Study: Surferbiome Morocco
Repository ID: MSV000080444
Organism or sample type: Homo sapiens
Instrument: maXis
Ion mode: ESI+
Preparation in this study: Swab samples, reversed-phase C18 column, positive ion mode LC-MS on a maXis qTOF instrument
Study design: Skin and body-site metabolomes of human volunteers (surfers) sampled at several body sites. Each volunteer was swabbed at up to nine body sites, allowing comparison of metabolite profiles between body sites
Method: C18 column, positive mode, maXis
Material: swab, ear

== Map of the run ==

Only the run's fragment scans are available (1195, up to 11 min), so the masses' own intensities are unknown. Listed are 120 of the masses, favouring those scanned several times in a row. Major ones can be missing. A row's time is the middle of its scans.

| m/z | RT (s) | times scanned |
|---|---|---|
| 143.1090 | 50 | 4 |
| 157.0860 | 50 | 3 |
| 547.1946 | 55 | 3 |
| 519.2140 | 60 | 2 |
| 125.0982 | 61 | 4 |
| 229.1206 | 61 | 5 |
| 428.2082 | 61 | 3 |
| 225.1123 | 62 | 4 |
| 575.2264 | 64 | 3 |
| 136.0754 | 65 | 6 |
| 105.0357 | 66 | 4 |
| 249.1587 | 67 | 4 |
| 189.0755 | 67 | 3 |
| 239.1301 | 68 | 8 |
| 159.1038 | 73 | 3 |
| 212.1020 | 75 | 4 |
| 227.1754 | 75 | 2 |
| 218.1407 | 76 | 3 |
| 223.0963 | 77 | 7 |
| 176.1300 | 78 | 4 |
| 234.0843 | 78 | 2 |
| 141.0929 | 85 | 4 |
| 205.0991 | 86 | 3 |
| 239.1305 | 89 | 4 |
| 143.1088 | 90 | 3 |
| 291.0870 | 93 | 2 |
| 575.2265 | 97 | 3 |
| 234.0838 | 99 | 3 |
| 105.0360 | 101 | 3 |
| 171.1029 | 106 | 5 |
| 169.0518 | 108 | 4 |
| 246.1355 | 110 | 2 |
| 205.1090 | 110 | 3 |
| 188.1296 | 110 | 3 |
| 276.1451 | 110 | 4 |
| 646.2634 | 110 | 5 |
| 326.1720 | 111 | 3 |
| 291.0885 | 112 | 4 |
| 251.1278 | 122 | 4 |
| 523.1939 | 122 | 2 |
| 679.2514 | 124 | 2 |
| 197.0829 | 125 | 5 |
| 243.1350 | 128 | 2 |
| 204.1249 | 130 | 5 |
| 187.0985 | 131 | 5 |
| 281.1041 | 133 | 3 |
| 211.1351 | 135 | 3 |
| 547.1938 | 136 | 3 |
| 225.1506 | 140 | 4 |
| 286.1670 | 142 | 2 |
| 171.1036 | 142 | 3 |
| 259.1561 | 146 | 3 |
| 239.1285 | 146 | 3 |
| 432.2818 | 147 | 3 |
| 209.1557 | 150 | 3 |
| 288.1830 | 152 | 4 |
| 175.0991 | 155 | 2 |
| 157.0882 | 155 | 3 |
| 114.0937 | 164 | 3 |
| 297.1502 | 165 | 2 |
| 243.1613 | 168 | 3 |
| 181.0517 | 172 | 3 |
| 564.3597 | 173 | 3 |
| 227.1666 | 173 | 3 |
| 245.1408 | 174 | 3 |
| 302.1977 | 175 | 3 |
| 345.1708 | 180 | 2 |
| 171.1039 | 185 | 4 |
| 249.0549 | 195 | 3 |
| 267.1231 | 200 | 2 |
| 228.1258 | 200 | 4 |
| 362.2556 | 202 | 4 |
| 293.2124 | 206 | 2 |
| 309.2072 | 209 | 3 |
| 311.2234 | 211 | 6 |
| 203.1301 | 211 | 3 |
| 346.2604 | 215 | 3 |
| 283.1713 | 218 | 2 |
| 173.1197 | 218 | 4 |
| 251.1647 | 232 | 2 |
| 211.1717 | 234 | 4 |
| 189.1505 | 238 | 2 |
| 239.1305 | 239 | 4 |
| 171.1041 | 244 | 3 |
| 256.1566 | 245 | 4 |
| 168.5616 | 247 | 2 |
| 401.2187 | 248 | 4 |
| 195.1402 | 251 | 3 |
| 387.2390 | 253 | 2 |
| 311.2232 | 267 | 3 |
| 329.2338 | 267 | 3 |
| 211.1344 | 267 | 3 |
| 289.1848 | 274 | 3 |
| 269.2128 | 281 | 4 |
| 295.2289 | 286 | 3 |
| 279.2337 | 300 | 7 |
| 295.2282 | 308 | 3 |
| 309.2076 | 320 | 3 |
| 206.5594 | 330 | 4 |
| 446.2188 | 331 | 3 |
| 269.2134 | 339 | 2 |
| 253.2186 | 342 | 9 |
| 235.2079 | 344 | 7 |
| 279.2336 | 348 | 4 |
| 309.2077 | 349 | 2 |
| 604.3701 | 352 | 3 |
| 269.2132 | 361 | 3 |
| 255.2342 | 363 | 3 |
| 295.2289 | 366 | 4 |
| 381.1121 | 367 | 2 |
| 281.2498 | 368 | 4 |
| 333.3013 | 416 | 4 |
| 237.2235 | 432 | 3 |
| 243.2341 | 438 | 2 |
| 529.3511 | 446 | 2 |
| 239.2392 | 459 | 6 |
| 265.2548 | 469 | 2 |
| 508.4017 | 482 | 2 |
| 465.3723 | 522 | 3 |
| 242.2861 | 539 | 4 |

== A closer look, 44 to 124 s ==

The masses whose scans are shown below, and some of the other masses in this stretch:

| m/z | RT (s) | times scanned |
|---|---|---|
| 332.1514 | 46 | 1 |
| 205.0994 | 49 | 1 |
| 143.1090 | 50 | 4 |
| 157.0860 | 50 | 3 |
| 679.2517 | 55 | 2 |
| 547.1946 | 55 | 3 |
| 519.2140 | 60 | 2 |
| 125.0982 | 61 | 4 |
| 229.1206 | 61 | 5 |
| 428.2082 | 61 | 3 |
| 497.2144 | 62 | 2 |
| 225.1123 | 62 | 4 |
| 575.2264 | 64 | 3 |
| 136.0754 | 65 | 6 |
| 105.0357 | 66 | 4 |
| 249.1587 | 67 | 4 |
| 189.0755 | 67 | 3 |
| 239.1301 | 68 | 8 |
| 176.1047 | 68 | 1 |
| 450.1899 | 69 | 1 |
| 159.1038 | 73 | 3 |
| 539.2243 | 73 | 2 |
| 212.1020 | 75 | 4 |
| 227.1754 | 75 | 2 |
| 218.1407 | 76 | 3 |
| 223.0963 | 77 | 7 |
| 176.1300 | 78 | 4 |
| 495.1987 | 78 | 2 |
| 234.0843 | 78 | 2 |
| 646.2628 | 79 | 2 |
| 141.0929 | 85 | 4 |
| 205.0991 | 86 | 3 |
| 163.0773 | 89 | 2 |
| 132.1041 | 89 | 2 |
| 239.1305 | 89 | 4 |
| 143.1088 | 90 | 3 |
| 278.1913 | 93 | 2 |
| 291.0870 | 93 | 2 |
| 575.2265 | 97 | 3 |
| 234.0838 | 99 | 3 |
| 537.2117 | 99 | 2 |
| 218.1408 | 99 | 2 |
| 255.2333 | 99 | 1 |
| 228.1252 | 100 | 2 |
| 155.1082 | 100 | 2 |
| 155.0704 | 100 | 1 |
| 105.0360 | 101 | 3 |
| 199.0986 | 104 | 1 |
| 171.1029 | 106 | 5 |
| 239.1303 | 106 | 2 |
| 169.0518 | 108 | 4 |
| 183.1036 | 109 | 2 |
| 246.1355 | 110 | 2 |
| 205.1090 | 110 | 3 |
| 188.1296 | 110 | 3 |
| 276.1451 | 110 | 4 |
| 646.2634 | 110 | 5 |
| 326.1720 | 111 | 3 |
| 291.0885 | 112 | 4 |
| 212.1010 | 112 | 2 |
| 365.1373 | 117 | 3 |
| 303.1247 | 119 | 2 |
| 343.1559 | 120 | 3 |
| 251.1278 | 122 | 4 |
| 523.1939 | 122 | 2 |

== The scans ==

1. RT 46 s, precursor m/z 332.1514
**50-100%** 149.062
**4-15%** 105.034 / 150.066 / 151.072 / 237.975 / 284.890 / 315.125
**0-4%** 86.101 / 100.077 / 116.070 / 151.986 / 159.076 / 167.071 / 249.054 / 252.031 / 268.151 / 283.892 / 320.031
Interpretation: Ion formula C18H22NO5+; adduct and structure open.
Annotated peaks:
  m/z 105.034 C7H5O+
  m/z 149.062 C9H9O2+ (C9H13NO3 lost)
  m/z 315.125 C18H19O5+ (NH3 lost)

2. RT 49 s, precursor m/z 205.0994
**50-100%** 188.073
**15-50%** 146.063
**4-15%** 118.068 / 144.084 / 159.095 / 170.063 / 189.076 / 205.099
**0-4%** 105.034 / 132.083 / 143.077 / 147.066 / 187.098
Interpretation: Ion formula C11H13N2O2+; adduct and structure open. Likely class: Indoles and derivatives.
Annotated peaks:
  m/z 118.068 C8H8N+ (C3H5NO2 lost)
  m/z 146.063 C9H8NO+ (C2H5NO lost)
  m/z 159.095 C10H11N2+ (CH2O2 lost)
  m/z 170.063 C11H8NO+ (H2O + NH3 lost)
  m/z 188.073 C11H10NO2+ (NH3 lost)
  m/z 205.099 C11H13N2O2+ (precursor)

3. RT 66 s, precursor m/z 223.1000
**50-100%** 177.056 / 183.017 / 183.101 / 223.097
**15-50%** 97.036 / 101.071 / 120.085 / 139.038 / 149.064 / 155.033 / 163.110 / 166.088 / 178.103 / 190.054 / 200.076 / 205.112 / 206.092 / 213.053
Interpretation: Tentative composition C12H15O4+. A better scan would help confirm this. Much of the strong signal is not assigned to this ion.

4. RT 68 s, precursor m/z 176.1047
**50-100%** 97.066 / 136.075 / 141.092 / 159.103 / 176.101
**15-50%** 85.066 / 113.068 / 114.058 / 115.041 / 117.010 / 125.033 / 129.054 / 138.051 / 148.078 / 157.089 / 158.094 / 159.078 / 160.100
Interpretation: Precursor loses NH3 to 159.078, H2O to 158.094. No formula scored well. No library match.

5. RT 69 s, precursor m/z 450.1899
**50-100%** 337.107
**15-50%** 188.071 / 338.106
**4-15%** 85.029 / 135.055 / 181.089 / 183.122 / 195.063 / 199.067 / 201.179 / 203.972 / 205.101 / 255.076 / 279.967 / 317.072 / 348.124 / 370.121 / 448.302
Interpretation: Ranked ion formulas (unconfirmed): C17H34NNaO9P+ 0.19. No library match.

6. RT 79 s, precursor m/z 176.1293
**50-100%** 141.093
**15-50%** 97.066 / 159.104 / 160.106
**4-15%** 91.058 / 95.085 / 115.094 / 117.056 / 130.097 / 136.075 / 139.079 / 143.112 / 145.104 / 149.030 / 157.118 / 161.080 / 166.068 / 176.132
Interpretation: Ion formula C8H18NO3+; adduct and structure open.
Annotated peaks:
  m/z 95.085 C7H11+
  m/z 97.066 C6H9O+
  m/z 117.056 C5H9O3+ (C3H9N lost)
  m/z 141.093 C8H13O2+ (H2O + NH3 lost)
  m/z 159.104 C8H15O3+ (NH3 lost)

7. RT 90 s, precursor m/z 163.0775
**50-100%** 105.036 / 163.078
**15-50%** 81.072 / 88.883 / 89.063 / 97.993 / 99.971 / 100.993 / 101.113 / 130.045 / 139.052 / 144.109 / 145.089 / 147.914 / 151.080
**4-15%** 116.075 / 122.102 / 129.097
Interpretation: Tentative composition C10H11O2+. A better scan would help confirm this. Much of the strong signal is not assigned to this ion.

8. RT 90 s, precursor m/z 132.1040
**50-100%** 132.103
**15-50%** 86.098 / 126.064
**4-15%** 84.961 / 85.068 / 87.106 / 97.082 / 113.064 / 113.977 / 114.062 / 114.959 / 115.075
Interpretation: Tentative composition C6H14NO2+.

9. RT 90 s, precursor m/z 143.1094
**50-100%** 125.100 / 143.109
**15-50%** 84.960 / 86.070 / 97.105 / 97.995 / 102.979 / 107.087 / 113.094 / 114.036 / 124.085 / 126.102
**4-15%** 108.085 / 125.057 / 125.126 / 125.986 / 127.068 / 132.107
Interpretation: Precursor loses H2O to 125.100, CH2O2 to 97.105. No formula scored well. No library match.

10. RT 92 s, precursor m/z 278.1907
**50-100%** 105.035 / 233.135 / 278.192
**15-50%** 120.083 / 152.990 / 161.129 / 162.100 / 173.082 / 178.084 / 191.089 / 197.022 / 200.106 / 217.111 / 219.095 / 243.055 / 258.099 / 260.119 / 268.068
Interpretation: Tentative composition C20H24N+. A better scan would help confirm this. Much of the strong signal is not assigned to this ion.

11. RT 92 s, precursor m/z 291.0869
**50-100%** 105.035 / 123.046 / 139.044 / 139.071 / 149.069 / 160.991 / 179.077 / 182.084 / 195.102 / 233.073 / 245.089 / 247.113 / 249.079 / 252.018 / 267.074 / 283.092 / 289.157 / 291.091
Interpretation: Ion formula C15H15O6+; adduct and structure open. A better scan would help confirm this. Much of the strong signal is not assigned to this ion.

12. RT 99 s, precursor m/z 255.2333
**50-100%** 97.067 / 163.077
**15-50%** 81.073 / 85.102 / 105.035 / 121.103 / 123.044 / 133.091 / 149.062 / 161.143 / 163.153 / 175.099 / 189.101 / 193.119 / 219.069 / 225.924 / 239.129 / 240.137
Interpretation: Tentative composition C16H31O2+. Much of the strong signal is not assigned to this ion.

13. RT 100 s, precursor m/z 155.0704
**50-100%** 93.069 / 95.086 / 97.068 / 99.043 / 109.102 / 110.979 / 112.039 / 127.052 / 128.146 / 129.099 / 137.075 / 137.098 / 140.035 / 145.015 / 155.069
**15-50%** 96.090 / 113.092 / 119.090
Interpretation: Tentative composition C8H11O3+. A better scan would help confirm this. Much of the strong signal is not assigned to this ion.

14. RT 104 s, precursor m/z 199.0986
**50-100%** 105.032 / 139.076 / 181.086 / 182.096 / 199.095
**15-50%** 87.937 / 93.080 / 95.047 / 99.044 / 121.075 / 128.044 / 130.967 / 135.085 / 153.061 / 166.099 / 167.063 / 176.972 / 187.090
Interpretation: Precursor loses C2H4O2 to 139.076. No formula scored well. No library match.

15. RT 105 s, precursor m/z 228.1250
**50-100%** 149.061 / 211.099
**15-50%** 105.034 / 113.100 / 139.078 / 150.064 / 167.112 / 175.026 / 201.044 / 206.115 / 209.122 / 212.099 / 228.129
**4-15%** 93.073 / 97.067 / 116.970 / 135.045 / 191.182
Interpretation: Tentative composition C11H18NO4+.

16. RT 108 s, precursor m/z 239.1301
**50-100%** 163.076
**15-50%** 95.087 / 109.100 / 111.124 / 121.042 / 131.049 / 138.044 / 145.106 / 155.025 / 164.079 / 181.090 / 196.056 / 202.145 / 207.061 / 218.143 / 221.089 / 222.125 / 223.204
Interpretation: Tentative composition C13H19O4+. A better scan would help confirm this. Much of the strong signal is not assigned to this ion.

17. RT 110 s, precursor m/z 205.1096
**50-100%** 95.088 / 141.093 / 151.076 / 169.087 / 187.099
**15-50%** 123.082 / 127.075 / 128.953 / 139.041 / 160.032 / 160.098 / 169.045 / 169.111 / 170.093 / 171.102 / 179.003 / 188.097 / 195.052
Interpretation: Tentative composition C9H17O5+. A better scan would help confirm this.

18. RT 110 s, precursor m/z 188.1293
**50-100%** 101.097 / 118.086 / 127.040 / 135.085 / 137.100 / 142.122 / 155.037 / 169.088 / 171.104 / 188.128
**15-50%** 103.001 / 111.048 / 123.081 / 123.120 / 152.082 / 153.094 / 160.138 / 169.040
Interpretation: C9H18NO3+; most likely C9H17NO3 as [M+H]+. No structure assigned. Much of the strong signal is not assigned to this ion.

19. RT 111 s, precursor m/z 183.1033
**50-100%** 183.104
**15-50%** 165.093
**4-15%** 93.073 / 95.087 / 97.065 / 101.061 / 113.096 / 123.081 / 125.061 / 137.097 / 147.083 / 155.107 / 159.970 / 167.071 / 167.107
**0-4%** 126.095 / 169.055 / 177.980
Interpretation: Ion formula C10H15O3+; adduct and structure open.
Annotated peaks:
  m/z 95.087 C7H11+ (C3H4O3 lost)
  m/z 97.065 C6H9O+ (C4H6O2 lost)
  m/z 101.061 C5H9O2+ (C5H6O lost)
  m/z 113.096 C7H13O+ (C3H2O2 lost)
  m/z 123.081 C8H11O+ (C2H4O2 lost)
  m/z 125.061 C7H9O2+ (C3H6O lost)
  m/z 137.097 C9H13O+ (CH2O2 lost)
  m/z 147.083 C10H11O+ (2 H2O lost)
  m/z 155.107 C9H15O2+ (CO lost)
  m/z 165.093 C10H13O2+ (H2O lost)
  m/z 167.071 C9H11O3+ (CH4 lost)
  m/z 183.104 C10H15O3+ (precursor)

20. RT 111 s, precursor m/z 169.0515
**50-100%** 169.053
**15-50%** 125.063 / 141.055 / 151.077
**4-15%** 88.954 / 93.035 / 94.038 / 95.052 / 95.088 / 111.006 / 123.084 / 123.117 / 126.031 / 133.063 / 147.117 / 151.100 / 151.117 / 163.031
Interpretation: Tentative composition C8H9O4+.

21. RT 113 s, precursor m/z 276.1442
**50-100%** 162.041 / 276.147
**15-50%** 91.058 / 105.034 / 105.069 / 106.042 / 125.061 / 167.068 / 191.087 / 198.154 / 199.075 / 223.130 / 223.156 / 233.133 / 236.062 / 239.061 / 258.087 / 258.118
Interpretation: No formula scored well. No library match.

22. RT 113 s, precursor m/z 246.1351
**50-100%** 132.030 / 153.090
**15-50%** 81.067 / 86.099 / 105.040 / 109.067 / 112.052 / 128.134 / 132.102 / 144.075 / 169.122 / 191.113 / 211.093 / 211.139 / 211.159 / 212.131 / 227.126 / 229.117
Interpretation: Low-mass fragments fit 109.067 C7H9O+. No formula scored well. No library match.

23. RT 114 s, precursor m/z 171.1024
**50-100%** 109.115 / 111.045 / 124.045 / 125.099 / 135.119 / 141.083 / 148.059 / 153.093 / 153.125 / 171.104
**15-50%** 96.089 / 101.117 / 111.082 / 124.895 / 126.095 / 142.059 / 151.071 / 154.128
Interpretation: Tentative composition C9H15O3+. Much of the strong signal is not assigned to this ion.

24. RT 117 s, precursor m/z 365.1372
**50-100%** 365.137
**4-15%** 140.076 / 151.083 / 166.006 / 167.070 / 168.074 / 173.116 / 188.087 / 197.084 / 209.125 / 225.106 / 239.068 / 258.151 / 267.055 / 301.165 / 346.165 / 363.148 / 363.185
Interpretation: Ion formula C20H22NaO5+; adduct and structure open. This ion alone may not settle the call.

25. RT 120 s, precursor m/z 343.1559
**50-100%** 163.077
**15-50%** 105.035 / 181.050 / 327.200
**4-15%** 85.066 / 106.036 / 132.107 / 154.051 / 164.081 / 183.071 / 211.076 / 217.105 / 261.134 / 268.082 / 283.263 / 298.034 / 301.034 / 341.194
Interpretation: Tentatively Di(propylene glycol) dibenzoate, CC(COCC(C)OC(=O)c1ccccc1)OC(=O)c1ccccc1 (C20H22O5, [M+H]+). Likely class: Benzene and substituted derivatives.
Annotated peaks:
  m/z 85.066 C5H9O+
  m/z 105.035 C7H5O+
  m/z 163.077 C10H11O2+ (C10H12O3 lost)
  m/z 181.050 C9H9O4+ (C11H14O lost)
  m/z 211.076 C14H11O2+ (C6H12O3 lost)
  m/z 217.105 C17H13+
Structure candidates for C20H22O5 [M+H]+, most likely first:
  Di(propylene glycol) dibenzoate, CC(COCC(C)OC(=O)c1ccccc1)OC(=O)c1ccccc1, p=0.54
  3-(3-benzoyloxypropoxy)propyl benzoate, O=C(OCCCOCCCOC(=O)c1ccccc1)c1ccccc1, p=0.09
  2-(2-benzoyloxypropoxy)propyl benzoate, CC(COC(=O)c1ccccc1)OCC(C)OC(=O)c1ccccc1, p=0.08
  none of these, p=0.29

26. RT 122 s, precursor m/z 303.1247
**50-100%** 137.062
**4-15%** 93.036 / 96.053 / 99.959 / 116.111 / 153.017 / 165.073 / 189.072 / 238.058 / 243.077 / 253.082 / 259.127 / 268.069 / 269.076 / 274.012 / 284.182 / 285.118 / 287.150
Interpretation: Tentative composition C17H19O5+.
Annotated peaks:
  m/z 137.062 C8H9O2+ (C9H10O3 lost)
  m/z 165.073 C13H9+ (C4H10O5 lost)
  m/z 189.072 C15H9+
  m/z 285.118 C17H17O4+ (H2O lost)

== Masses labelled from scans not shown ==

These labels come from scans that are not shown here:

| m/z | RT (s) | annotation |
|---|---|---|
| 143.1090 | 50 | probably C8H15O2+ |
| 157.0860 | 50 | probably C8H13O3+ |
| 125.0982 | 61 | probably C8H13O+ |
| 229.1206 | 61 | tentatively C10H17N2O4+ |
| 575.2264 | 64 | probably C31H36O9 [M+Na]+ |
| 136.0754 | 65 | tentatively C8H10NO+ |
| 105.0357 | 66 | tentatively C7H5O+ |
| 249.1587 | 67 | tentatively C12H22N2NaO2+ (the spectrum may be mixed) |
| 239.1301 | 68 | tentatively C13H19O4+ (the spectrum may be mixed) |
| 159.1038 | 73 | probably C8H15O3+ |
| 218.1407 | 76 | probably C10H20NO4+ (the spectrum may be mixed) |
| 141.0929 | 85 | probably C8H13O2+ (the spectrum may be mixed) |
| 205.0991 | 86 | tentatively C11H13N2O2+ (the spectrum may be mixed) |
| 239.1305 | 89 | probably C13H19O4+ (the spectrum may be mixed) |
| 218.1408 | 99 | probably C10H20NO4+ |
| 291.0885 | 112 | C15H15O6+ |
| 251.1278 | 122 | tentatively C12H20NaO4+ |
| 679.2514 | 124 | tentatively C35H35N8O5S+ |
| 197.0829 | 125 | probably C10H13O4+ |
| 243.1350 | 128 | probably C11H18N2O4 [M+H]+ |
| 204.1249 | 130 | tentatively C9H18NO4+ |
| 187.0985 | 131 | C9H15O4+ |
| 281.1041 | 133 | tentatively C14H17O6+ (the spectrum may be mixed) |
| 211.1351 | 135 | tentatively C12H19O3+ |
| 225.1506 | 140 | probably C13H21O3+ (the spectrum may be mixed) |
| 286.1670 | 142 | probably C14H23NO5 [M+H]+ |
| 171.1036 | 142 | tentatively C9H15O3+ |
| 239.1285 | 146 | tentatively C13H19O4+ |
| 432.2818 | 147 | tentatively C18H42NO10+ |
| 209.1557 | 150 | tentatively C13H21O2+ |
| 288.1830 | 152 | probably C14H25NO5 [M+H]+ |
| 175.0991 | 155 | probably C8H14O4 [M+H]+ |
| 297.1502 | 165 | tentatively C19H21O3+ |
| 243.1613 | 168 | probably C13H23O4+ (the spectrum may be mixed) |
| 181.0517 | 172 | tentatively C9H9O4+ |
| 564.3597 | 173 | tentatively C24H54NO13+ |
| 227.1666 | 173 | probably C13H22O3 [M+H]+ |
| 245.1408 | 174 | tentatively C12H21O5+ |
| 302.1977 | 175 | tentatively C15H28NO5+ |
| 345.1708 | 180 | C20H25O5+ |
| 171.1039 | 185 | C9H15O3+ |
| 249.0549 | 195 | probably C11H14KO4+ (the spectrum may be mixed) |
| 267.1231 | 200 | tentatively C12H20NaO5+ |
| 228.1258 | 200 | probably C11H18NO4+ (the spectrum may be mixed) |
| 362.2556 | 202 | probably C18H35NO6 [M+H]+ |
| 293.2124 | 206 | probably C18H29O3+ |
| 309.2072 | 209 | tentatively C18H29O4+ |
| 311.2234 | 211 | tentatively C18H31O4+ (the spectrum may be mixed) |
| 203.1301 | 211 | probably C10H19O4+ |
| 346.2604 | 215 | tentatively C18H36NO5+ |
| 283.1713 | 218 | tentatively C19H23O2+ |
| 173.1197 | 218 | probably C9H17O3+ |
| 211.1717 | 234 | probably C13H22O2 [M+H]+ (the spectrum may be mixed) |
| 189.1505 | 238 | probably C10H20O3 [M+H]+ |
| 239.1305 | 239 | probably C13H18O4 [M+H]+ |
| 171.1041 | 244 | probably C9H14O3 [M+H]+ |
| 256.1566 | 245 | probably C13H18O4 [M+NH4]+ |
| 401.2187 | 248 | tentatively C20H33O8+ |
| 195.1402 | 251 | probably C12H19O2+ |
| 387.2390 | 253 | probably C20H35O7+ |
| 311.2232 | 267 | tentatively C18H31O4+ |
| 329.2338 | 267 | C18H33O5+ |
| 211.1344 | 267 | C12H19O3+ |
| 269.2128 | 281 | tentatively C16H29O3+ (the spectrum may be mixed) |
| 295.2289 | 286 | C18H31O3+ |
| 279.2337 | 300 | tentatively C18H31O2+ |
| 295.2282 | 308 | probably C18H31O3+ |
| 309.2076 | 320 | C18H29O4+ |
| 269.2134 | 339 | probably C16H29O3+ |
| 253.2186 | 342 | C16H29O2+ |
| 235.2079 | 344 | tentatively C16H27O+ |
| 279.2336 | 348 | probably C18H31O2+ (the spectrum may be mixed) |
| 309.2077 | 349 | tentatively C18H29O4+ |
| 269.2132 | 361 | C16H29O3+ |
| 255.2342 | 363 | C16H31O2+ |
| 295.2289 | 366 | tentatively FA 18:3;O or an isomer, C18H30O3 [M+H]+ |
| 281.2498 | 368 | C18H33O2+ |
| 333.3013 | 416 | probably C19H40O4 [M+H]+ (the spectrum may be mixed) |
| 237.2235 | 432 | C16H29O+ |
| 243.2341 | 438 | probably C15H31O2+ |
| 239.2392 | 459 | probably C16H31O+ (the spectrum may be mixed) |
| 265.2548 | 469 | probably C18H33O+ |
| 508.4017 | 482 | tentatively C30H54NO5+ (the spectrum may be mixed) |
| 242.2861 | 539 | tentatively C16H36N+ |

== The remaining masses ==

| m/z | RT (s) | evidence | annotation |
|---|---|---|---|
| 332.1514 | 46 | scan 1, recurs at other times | C18H22NO5+ (perhaps background, or a peak's tail) |
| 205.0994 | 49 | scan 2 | C11H13N2O2+ |
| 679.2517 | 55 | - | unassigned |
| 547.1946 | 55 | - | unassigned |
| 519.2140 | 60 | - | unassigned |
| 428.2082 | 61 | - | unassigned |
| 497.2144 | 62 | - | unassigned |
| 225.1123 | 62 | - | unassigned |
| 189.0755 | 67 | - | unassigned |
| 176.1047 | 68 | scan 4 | unassigned |
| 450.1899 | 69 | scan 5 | unassigned |
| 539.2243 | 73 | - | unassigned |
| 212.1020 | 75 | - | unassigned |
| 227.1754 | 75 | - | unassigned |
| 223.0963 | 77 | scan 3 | tentatively C12H15O4+ (the spectrum may be mixed) |
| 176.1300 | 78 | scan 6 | C8H18NO3+ |
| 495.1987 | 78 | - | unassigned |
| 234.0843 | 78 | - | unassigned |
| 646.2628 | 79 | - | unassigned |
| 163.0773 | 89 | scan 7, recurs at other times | tentatively C10H11O2+ (the spectrum may be mixed) (perhaps background, or a peak's tail) |
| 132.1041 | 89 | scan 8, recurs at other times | tentatively C6H14NO2+ (perhaps background, or a peak's tail) |
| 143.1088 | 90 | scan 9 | unassigned |
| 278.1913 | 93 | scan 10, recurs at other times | tentatively C20H24N+ (the spectrum may be mixed) (perhaps background, or a peak's tail) |
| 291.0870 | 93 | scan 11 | probably C15H15O6+ (the spectrum may be mixed) |
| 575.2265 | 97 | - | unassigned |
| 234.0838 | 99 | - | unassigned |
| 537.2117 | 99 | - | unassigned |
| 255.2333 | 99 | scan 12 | tentatively C16H31O2+ (the spectrum may be mixed) |
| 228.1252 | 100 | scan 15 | tentatively C11H18NO4+ |
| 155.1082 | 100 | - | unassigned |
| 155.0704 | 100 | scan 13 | tentatively C8H11O3+ (the spectrum may be mixed) |
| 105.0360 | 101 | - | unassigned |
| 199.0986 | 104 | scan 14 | unassigned |
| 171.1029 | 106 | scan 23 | tentatively C9H15O3+ (the spectrum may be mixed) |
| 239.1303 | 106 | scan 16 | tentatively C13H19O4+ (the spectrum may be mixed) |
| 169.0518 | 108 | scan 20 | tentatively C8H9O4+ |
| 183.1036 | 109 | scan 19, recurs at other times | C10H15O3+ (perhaps background, or a peak's tail) |
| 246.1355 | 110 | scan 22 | unassigned |
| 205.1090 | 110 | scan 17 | tentatively C9H17O5+ |
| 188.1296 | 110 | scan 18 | probably C9H17NO3 [M+H]+ (the spectrum may be mixed) |
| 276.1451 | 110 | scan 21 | unassigned |
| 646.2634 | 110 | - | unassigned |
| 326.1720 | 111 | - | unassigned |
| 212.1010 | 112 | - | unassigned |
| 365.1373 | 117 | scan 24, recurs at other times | probably C20H22NaO5+ (perhaps background, or a peak's tail) |
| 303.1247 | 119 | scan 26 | tentatively C17H19O5+ |
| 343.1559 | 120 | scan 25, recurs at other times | tentatively Di(propylene glycol) dibenzoate, C20H22O5 [M+H]+, usually a lab contaminant (perhaps background, or a peak's tail) |
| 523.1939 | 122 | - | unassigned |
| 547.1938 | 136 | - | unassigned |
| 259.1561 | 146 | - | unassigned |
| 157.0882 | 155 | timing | probably [M+H-H2O]+ of the molecule that gives 175.0991 (C8H14O4) |
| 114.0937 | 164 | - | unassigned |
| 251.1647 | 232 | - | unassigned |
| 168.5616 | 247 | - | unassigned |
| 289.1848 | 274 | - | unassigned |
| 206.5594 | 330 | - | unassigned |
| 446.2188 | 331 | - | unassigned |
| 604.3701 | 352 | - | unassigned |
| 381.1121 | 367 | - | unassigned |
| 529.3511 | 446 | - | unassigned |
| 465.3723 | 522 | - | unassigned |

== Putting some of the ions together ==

- At 155 s, 2 masses probably come from one molecule, C8H14O4: 175.0991 [M+H]+ and 157.0882 [M+H-H2O]+.